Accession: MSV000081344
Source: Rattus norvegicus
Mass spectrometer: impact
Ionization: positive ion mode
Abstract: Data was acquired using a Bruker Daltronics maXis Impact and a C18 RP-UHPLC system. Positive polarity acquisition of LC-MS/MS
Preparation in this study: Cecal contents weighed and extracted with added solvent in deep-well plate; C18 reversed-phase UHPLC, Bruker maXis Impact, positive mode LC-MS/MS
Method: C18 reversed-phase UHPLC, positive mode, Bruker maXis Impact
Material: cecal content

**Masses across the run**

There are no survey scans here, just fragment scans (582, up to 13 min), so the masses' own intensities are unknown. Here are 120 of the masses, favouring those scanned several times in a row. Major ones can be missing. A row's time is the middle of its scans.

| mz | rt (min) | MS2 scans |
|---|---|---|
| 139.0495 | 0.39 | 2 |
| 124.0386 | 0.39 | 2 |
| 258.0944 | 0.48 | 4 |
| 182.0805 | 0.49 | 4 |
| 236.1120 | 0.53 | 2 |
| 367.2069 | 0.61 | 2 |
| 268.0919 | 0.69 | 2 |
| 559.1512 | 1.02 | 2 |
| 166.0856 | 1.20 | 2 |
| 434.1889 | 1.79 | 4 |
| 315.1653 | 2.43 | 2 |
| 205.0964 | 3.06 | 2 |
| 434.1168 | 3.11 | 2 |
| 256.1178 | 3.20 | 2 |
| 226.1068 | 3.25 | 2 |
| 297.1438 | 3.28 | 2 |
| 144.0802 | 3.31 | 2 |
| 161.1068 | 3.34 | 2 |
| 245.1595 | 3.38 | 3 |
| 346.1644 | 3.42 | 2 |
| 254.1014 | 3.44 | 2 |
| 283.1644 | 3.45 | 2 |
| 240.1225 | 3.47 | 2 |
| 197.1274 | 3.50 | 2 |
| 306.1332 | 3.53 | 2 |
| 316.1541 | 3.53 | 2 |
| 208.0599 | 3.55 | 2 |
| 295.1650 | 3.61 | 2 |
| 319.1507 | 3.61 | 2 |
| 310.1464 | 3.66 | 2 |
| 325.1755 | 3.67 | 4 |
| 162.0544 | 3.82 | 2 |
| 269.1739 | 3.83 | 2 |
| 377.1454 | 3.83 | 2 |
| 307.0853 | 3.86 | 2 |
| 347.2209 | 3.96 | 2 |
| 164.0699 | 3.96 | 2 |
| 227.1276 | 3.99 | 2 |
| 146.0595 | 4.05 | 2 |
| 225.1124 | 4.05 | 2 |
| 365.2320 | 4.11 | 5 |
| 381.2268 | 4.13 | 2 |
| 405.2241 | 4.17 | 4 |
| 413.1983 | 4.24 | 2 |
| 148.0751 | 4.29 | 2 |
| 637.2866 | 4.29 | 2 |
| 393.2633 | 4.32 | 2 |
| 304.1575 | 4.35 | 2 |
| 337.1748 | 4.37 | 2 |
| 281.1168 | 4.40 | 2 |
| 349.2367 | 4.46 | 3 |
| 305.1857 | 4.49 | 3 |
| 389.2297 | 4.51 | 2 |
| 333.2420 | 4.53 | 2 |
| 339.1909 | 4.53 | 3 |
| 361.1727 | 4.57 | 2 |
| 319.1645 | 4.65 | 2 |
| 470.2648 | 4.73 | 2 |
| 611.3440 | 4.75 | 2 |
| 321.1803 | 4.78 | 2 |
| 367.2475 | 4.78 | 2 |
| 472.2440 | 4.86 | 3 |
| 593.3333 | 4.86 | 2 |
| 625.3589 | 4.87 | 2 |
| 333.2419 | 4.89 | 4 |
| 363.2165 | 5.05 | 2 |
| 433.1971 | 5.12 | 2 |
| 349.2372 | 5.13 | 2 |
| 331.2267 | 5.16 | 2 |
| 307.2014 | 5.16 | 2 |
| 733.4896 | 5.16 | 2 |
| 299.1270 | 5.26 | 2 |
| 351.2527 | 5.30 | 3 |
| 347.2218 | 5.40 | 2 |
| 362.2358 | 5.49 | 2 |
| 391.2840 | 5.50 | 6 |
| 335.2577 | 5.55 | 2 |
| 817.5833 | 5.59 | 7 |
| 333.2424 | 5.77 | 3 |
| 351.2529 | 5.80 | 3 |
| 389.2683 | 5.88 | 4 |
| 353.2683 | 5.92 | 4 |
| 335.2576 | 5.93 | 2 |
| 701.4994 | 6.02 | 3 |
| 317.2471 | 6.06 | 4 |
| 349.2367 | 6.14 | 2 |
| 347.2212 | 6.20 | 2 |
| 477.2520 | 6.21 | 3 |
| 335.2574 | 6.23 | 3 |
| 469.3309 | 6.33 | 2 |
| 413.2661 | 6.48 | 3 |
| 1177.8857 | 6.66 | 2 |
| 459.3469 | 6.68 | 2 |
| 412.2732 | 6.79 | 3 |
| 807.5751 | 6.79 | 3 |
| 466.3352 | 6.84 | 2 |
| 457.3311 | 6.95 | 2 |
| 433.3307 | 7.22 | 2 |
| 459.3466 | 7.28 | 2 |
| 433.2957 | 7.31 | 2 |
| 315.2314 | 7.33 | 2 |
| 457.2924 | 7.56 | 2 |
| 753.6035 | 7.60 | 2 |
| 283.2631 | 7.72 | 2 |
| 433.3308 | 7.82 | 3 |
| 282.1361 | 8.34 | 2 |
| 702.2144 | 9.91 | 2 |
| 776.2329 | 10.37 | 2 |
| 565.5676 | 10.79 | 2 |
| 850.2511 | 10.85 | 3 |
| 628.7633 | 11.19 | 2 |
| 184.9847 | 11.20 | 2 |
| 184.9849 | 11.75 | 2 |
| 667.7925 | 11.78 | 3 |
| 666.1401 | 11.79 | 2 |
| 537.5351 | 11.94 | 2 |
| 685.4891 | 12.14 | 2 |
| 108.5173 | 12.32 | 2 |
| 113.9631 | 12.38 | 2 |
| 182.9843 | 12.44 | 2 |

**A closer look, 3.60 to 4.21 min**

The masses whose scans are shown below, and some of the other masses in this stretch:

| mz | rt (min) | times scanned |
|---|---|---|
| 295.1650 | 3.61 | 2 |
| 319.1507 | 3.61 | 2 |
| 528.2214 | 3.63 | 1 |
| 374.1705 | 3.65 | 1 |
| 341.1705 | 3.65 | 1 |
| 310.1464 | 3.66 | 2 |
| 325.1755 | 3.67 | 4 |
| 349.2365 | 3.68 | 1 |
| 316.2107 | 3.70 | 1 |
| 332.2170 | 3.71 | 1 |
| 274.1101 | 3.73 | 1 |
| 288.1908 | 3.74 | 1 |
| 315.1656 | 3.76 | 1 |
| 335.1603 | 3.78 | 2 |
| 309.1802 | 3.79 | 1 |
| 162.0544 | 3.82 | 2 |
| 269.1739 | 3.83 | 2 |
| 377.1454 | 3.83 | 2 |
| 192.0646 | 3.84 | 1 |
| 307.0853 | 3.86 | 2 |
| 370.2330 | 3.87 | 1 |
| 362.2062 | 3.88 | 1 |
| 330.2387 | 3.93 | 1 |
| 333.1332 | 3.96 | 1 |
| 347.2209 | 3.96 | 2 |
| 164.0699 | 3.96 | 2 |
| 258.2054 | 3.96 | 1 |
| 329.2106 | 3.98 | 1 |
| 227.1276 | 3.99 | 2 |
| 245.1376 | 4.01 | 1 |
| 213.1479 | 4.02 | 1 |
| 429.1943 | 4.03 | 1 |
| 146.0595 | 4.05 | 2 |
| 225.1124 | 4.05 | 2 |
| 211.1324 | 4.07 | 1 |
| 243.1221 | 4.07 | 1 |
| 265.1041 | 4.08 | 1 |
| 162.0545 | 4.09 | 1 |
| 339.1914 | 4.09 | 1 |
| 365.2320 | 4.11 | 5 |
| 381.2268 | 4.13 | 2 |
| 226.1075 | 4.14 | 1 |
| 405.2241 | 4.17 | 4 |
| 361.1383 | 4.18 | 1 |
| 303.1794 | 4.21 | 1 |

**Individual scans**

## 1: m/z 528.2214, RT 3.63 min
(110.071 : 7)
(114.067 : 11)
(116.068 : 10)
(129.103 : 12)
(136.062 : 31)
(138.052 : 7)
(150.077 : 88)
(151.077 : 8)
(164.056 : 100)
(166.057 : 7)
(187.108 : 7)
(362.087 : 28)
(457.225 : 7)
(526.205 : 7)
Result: By mass alone: 129.103 C6H13N2O+.

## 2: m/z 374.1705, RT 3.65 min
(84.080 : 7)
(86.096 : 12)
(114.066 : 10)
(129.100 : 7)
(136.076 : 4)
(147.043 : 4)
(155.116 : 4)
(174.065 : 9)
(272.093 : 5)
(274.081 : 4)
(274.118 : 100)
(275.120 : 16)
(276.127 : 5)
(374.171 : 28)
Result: By mass alone: 86.096 C5H12N+, 84.080 C5H10N+.

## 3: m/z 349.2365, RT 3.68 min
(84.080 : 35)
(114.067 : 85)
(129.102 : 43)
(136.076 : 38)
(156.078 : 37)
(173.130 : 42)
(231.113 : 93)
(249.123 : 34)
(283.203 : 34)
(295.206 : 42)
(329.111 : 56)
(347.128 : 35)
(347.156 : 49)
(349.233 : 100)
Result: By mass alone: 136.076 C8H10NO+, 129.102 C6H13N2O+, 84.080 C5H10N+. Possible markers: 136.076 (tyrosine immonium), 84.080 (lysine or pipecolate immonium).

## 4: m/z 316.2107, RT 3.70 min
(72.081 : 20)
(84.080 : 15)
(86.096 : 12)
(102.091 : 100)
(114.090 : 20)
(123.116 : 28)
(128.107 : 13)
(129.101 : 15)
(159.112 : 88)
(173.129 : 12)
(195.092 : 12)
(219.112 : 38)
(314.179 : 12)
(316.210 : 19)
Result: C16H30NO5+; most likely C16H29NO5 as [M+H]+. No structure assigned. A better scan would help confirm this. Estimated probability 0.85.
Structure candidates for C16H29NO5 [M+H]+, most likely first: 0.08 COC(=O)CCC(=O)OCCN1C(C)(C)CC(O)CC1(C)C; 0.03 CC1(C)CC(OC(=O)CCCC(=O)O)CC(C)(C)N1CCO (in silico); 0.03 COC(=O)CCC(=O)OC1CC(C)(C)N(CCO)C(C)(C)C1 (in silico); 0.86 not listed
Annotated peaks: 316.210 C16H30NO5+ (precursor); 128.107 C7H14NO+; 123.116 C9H15+; 114.090 C6H12NO+; 102.091 C5H12NO+; 86.096 C5H12N+; 84.080 C5H10N+; 72.081 C4H10N+

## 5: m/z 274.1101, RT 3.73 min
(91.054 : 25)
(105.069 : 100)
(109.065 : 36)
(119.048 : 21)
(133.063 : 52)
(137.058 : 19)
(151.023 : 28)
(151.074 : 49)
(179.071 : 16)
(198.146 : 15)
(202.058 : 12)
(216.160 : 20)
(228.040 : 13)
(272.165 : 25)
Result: Tentative formulas, best first: C12H20NO4S+ 0.26. By mass alone: 109.065 C7H9O+, 105.069 C8H9+, 91.054 C7H7+. Possible markers: 91.054 (benzyl or tropylium).

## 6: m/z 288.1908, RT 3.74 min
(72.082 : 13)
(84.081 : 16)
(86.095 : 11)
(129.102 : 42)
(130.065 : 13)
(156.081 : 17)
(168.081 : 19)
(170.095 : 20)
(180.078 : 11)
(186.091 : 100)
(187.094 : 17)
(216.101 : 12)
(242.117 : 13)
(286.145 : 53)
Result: Composition C13H26N3O4+; not identified further. A better scan would help confirm this. Much of the strong signal is not assigned to this ion.

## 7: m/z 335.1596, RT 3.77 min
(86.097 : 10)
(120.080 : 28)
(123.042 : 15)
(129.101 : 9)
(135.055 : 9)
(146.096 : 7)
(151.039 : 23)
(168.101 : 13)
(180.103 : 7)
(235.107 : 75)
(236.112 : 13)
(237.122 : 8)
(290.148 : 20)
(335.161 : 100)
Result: C17H23N2O5+; most likely C17H22N2O5 as [M+H]+. No structure assigned. Estimated probability 0.79.
Annotated peaks: 335.161 C17H23N2O5+ (precursor); 237.122 C12H17N2O3+ (loss of C5H6O2); 235.107 C12H15N2O3+; 168.101 C9H14NO2+; 151.039 C8H7O3+; 146.096 C10H12N+; 135.055 C7H7N2O+; 129.101 C6H13N2O+; 120.080 C8H10N+; 86.097 C5H12N+

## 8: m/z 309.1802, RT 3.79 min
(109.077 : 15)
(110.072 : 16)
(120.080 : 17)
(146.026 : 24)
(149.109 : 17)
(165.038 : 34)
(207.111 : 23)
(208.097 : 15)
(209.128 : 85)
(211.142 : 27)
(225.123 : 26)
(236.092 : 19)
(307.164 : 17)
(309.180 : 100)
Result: Tentative composition C16H25N2O4+. Estimated probability 0.56.
Annotated peaks: 309.180 C16H25N2O4+ (precursor); 236.092 C12H14NO4+ (loss of C4H11N); 225.123 C11H17N2O3+ (loss of C5H8O); 211.142 C11H19N2O2+ (loss of C5H6O2); 209.128 C11H17N2O2+; 208.097 C11H14NO3+; 207.111 C11H15N2O2+; 120.080 C8H10N+

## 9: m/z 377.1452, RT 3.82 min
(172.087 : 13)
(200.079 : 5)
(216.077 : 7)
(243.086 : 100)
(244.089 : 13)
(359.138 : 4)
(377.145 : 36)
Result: [M+H]+ of C17H20N4O6. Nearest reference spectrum Riboflavin, Cc1cc2nc3c(=O)[nH]c(=O)nc-3n(CC(O)C(O)C(O)CO)c2cc1C; the fit is partial, so an isomer is as likely.
Annotated peaks: 377.145 C17H21N4O6+ (precursor); 172.087 C10H10N3+

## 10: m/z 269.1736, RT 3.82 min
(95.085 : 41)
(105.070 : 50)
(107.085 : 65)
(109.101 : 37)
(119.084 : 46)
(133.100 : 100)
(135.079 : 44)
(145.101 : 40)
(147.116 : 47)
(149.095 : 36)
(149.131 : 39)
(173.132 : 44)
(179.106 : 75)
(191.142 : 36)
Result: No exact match. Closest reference: artemisinin, CC1CCC2C(C)C(=O)OC3OC4(C)CCC1C32OO4 ([M+H]+ 283.1540), shifted by -13.9793 (+H2 -O). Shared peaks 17, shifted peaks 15. That gives C15H24O4 ([M+H]+). The scaffold is a hypothesis.
Annotated peaks: 191.142 C13H19O+ (loss of C2H6O3); 179.106 C11H15O2+ (loss of C4H10O2); 173.132 C13H17+; 149.131 C11H17+; 149.095 C10H13O+; 147.116 C11H15+; 145.101 C11H13+; 135.079 C9H11O+; 133.100 C10H13+; 119.084 C9H11+; 109.101 C8H13+; 107.085 C8H11+; 105.070 C8H9+; 95.085 C7H11+

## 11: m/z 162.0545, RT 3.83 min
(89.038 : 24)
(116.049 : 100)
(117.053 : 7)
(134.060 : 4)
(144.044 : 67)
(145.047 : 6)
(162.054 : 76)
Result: C9H8NO2+; most likely C9H7NO2 as [M+H]+. No structure assigned. Estimated probability 0.99. Class: Quinolines and derivatives.
Annotated peaks: 162.054 C9H8NO2+ (precursor); 144.044 C9H6NO+ (loss of H2O); 134.060 C8H8NO+ (loss of CO); 116.049 C8H6N+ (loss of CH2O2); 89.038 C7H5+ (loss of C2H3NO2)

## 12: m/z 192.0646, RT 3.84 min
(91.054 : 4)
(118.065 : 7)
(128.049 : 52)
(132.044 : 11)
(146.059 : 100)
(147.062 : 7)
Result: (2-oxo-2,3-dihydro-1H-indol-3-yl)acetic acid, C10H9NO3, [M+H]+, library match (level 2). SMILES O=C(O)CC1C(O)=Nc2ccccc21 The isomer 2-oxo-1,2,3,4-tetrahydroquinoline-4-carboxylic acid (O=C1CC(C(=O)O)c2ccccc2N1) fits about as well.
Annotated peaks: 146.059 C9H8NO+ (loss of CH2O2); 132.044 C8H6NO+ (loss of C2H4O2); 128.049 C9H6N+ (loss of CH2O2 + H2O); 118.065 C8H8N+ (loss of C2H2O3); 91.054 C7H7+

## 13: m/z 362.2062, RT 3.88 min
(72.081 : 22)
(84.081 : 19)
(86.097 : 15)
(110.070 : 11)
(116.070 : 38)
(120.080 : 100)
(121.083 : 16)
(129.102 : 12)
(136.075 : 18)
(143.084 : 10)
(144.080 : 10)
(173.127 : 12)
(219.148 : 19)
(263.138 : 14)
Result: Tentative composition C19H28N3O4+. Estimated probability 0.59.
Structure candidates for C19H27N3O4 [M+H]+, most likely first: 0.23 Val-Phe-Pro, CC(C)C(N)C(=O)NC(Cc1ccccc1)C(=O)N1CCCC1C(=O)O; 0.08 Phe-Val-Pro, CC(C)C(NC(=O)C(N)Cc1ccccc1)C(=O)N1CCCC1C(=O)O; 0.69 not listed
Annotated peaks: 263.138 C14H19N2O3+ (loss of C5H9NO); 219.148 C13H19N2O+; 173.127 C8H17N2O2+; 144.080 C10H10N+; 136.075 C8H10NO+; 129.102 C6H13N2O+; 120.080 C8H10N+; 116.070 C5H10NO2+; 86.097 C5H12N+; 84.081 C5H10N+; 72.081 C4H10N+

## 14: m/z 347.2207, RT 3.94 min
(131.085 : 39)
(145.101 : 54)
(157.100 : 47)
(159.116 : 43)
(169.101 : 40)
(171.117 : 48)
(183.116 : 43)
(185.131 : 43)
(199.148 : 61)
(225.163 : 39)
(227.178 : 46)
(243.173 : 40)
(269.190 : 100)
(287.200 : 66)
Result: C21H31O4+; most likely C21H30O4 as [M+H]+. No structure assigned. Estimated probability 0.79.
Annotated peaks: 287.200 C19H27O2+ (loss of C2H4O2); 269.190 C19H25O+ (loss of C2H6O3); 243.173 C17H23O+; 227.178 C17H23+; 225.163 C17H21+; 199.148 C15H19+; 185.131 C14H17+; 183.116 C14H15+; 171.117 C13H15+; 169.101 C13H13+; 159.116 C12H15+; 157.100 C12H13+; 145.101 C11H13+; 131.085 C10H11+

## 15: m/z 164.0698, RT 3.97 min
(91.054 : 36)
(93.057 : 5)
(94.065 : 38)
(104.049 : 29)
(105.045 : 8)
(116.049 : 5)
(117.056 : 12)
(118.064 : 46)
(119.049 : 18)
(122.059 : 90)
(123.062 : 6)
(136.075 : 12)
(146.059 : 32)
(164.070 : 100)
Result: Composition C9H10NO2+; not identified further. Estimated probability 1.00.
Annotated peaks: 164.070 C9H10NO2+ (precursor); 146.059 C9H8NO+ (loss of H2O); 136.075 C8H10NO+ (loss of CO); 122.059 C7H8NO+ (loss of C2H2O); 119.049 C8H7O+ (loss of CH3NO); 118.064 C8H8N+ (loss of CH2O2); 117.056 C8H7N+•; 116.049 C8H6N+ (loss of CH4O2); 104.049 C7H6N+ (loss of C2H4O2); 94.065 C6H8N+ (loss of C3H2O2); 91.054 C7H7+ (loss of C2H3NO2)

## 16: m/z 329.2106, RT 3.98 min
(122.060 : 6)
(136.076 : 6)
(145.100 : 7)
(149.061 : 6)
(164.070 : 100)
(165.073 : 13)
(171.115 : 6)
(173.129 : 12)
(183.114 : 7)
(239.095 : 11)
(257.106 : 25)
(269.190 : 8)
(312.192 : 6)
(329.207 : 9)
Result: Tentative composition C21H29O3+. Much of the strong signal is not assigned to this ion.

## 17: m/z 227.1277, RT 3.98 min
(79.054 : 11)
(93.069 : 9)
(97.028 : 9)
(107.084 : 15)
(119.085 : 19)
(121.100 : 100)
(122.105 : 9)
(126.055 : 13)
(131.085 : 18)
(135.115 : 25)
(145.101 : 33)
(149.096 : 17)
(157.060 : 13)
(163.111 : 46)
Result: C12H19O4+; most likely C12H18O4 as [M+H]+. No structure assigned. Estimated probability 0.91.
Structure candidates for C12H18O4 [M+H]+, most likely first: 0.16 12-hydroxyjasmonic acid, O=C(O)CC1CCC(=O)C1CC=CCCO; 0.10 5-[4-(5-oxooxolan-2-yl)butyl]oxolan-2-one, O=C1CCC(CCCCC2CCC(=O)O2)O1; 0.03 3-(2-oxo-1-oxaspiro[4.5]decan-4-yl)propanoic acid, O=C(O)CCC1CC(=O)OC12CCCCC2; 0.71 not listed
Annotated peaks: 163.111 C11H15O+ (loss of CH2O2 + H2O); 149.096 C10H13O+ (loss of C2H6O3); 145.101 C11H13+; 135.115 C10H15+ (loss of C2H4O4); 131.085 C10H11+; 121.100 C9H13+; 119.085 C9H11+; 107.084 C8H11+; 97.028 C5H5O2+; 93.069 C7H9+; 79.054 C6H7+

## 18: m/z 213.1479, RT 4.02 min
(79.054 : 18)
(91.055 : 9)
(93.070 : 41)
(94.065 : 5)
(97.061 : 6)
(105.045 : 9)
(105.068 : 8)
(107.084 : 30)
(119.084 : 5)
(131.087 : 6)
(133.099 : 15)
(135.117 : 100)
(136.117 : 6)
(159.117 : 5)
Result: Composition C12H21O3+; not identified further. Estimated probability 1.00.
Structure candidates for C12H20O3 [M+H]+, most likely first: 0.19 Dihydrojasmonic Acid, CCCCCC1C(=O)CCC1CC(=O)O; 0.81 not listed
Annotated peaks: 159.117 C12H15+ (loss of 3 H2O); 135.117 C10H15+ (loss of C2H6O3); 119.084 C9H11+; 107.084 C8H11+; 93.070 C7H9+; 91.055 C7H7+; 79.054 C6H7+

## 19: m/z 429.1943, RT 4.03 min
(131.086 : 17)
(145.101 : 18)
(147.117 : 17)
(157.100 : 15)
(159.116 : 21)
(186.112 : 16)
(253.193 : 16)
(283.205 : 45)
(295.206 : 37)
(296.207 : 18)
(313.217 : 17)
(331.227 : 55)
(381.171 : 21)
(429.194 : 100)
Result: By mass alone: 159.116 C12H15+, 157.100 C12H13+, 147.117 C11H15+, 145.101 C11H13+, 131.086 C10H11+.

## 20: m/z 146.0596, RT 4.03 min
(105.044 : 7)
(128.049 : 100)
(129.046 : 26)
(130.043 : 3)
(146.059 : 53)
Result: Composition C9H8NO+; not identified further. Estimated probability 1.00.
Annotated peaks: 146.059 C9H8NO+ (precursor); 128.049 C9H6N+ (loss of H2O)

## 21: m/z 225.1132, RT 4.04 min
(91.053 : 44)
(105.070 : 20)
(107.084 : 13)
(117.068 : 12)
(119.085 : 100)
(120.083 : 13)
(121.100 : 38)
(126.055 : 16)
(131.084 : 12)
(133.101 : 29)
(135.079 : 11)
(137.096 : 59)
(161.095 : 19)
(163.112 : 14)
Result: Composition C12H17O4+; not identified further. Estimated probability 1.00.
Annotated peaks: 161.095 C11H13O+ (loss of CH2O2 + H2O); 137.096 C9H13O+ (loss of C3H4O3); 135.079 C9H11O+ (loss of C3H6O3); 133.101 C10H13+ (loss of C2H4O4); 131.084 C10H11+ (loss of C2H6O4); 121.100 C9H13+; 119.085 C9H11+; 107.084 C8H11+; 105.070 C8H9+; 91.053 C7H7+

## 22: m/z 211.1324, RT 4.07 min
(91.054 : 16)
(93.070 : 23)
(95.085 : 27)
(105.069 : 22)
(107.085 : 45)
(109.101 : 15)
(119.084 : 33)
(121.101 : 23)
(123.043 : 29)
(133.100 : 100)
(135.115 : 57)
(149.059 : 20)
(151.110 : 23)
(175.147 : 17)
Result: Composition C12H19O3+; not identified further. Estimated probability 1.00.
Structure candidates for C12H18O3 [M+H]+, most likely first: 0.18 Jasmonic acid, CCC=CCC1C(=O)CCC1CC(=O)O; 0.82 not listed
Annotated peaks: 151.110 C10H15O+ (loss of C2H4O2); 149.059 C9H9O2+; 133.100 C10H13+ (loss of C2H6O3); 123.043 C7H7O2+ (loss of C5H12O); 121.101 C9H13+ (loss of C3H6O3); 119.084 C9H11+ (loss of C3H8O3); 109.101 C8H13+; 107.085 C8H11+; 105.069 C8H9+; 95.085 C7H11+; 93.070 C7H9+; 91.054 C7H7+

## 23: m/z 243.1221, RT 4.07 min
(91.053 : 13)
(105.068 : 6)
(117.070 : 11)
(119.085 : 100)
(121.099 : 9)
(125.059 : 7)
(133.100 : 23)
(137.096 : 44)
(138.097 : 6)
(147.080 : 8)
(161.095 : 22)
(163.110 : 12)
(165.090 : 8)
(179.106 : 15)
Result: C12H19O5+; most likely C12H18O5 as [M+H]+. No structure assigned. Estimated probability 0.96.
Annotated peaks: 179.106 C11H15O2+ (loss of CH2O2 + H2O); 165.090 C10H13O2+ (loss of C2H6O3); 163.110 C11H15O+ (loss of CH4O4); 161.095 C11H13O+; 147.080 C10H11O+; 137.096 C9H13O+; 133.100 C10H13+; 125.059 C7H9O2+; 119.085 C9H11+; 117.070 C9H9+; 91.053 C7H7+

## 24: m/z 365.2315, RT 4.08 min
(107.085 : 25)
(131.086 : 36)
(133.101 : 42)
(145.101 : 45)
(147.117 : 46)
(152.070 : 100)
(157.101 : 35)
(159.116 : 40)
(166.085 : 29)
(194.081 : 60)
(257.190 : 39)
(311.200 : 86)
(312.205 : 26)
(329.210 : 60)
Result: Losses from the precursor: 2 H2O to 329.210, 3 H2O to 311.200. By mass alone: 159.116 C12H15+, 157.101 C12H13+, 152.070 C8H10NO2+, 147.117 C11H15+, 145.101 C11H13+, 133.101 C10H13+, 131.086 C10H11+, 107.085 C8H11+.

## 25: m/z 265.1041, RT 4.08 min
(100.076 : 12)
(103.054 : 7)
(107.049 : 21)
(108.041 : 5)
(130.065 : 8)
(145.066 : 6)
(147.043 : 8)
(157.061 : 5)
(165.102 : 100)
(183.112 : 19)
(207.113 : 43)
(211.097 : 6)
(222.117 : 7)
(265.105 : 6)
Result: Elutes with scan 23, and the two masses fit one molecule, C12H18O5, as [M+H]+ there and [M+Na]+ here. So this ion is probably C12H18NaO5+.

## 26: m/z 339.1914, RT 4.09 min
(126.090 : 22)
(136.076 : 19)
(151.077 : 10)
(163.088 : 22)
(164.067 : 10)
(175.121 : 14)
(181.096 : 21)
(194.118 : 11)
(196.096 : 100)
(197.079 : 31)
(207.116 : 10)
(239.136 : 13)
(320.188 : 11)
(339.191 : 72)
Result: Tentative formulas, best first: C17H27N2O5+ 0.16. By mass alone: 136.076 C8H10NO+. Possible markers: 136.076 (tyrosine immonium).

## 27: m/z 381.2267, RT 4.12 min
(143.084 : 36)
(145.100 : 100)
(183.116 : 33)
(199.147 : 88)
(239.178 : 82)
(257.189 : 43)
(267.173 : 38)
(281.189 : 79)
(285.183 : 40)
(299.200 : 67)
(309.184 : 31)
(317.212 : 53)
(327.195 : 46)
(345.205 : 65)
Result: Composition C21H33O6+; not identified further. Estimated probability 0.99.
Annotated peaks: 345.205 C21H29O4+ (loss of 2 H2O); 327.195 C21H27O3+ (loss of 3 H2O); 317.212 C20H29O3+ (loss of CH2O2 + H2O); 309.184 C21H25O2+; 299.200 C20H27O2+; 285.183 C19H25O2+; 281.189 C20H25O+; 267.173 C19H23O+; 257.189 C18H25O+; 239.178 C18H23+; 199.147 C15H19+; 183.116 C14H15+; 145.100 C11H13+; 143.084 C11H11+

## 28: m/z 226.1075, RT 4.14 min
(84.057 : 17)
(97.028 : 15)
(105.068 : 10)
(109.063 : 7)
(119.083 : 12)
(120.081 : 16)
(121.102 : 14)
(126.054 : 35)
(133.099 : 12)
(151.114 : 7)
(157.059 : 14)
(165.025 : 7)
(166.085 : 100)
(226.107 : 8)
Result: Tentative formulas, best first: C11H16NO4+ 0.56. If C11H16NO4+: peaks explained: 166.085 C9H12NO2+, 126.054 C6H8NO2+, 121.102 C9H13+, 120.081 C8H10N+, 97.028 C5H5O2+. Losses from the precursor: C2H4O2 to 166.085.

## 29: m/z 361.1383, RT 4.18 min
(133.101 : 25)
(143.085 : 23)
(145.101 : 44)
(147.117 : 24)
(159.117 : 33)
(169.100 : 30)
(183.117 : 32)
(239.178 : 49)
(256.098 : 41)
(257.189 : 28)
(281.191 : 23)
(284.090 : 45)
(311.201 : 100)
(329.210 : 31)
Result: By mass alone: 169.100 C13H13+, 159.117 C12H15+, 147.117 C11H15+, 145.101 C11H13+, 143.085 C11H11+, 133.101 C10H13+.

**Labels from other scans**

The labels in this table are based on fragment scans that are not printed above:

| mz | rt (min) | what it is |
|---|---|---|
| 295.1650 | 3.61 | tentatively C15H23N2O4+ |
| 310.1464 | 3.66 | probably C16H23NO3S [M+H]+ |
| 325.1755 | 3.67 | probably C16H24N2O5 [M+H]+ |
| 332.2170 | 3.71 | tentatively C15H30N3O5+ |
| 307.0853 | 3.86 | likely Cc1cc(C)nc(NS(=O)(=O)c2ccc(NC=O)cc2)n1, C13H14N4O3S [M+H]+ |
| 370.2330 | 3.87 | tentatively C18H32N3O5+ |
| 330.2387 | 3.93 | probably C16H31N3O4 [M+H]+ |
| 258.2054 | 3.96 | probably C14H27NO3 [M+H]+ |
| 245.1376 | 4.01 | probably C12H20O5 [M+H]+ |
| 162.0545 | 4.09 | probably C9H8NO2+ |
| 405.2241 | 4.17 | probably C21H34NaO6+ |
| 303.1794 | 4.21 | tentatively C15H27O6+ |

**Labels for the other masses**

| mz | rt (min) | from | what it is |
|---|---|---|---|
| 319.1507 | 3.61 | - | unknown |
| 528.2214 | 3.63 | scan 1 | unknown |
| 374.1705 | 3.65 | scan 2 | unknown |
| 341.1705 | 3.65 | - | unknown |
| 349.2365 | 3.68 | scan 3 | unknown |
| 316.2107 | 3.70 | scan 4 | probably C16H29NO5 [M+H]+ |
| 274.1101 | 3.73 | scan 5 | unknown |
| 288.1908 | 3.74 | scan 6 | probably C13H26N3O4+ (the spectrum may be mixed) |
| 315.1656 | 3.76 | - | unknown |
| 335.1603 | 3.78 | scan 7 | probably C17H22N2O5 [M+H]+ |
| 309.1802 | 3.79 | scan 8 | tentatively C16H25N2O4+ |
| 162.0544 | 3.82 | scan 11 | probably C9H7NO2 [M+H]+ |
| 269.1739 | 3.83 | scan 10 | probably C15H24O4 [M+H]+ |
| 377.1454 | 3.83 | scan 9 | tentatively Riboflavin or an isomer, C17H20N4O6 [M+H]+ |
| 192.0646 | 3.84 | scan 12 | putatively (2-oxo-2,3-dihydro-1H-indol-3-yl)acetic acid or an isomer, C10H9NO3 [M+H]+ |
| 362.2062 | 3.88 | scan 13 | tentatively C19H28N3O4+ |
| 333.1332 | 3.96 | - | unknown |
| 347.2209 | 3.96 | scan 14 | probably C21H30O4 [M+H]+ |
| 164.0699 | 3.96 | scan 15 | C9H10NO2+ |
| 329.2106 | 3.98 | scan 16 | tentatively C21H29O3+ (the spectrum may be mixed) |
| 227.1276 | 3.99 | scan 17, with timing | probably [M+H-H2O]+ of the molecule that gives 245.1376 (C12H20O5) |
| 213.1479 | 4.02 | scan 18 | C12H21O3+ |
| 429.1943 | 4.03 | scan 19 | unknown |
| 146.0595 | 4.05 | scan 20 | C9H8NO+ |
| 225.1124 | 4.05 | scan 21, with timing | probably [M+H-H2O]+ of the molecule that gives 243.1221 (C12H18O5) |
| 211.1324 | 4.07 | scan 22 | C12H19O3+ |
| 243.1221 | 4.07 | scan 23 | probably C12H18O5 [M+H]+ |
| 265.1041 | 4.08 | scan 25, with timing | probably [M+Na]+ of the molecule that gives 243.1221 (C12H18O5) |
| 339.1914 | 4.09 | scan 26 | unknown |
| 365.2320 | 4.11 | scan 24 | unknown |
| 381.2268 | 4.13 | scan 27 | C21H33O6+ |
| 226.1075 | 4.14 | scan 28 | unknown |
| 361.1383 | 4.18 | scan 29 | unknown |

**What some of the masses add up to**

- At 4.01 min, 2 masses probably come from one molecule, C12H20O5: 245.1376 [M+H]+ and 227.1276 [M+H-H2O]+.
- At 4.07 min, 3 masses probably come from one molecule, C12H18O5: 243.1221 [M+H]+, 265.1041 [M+Na]+ and 225.1124 [M+H-H2O]+.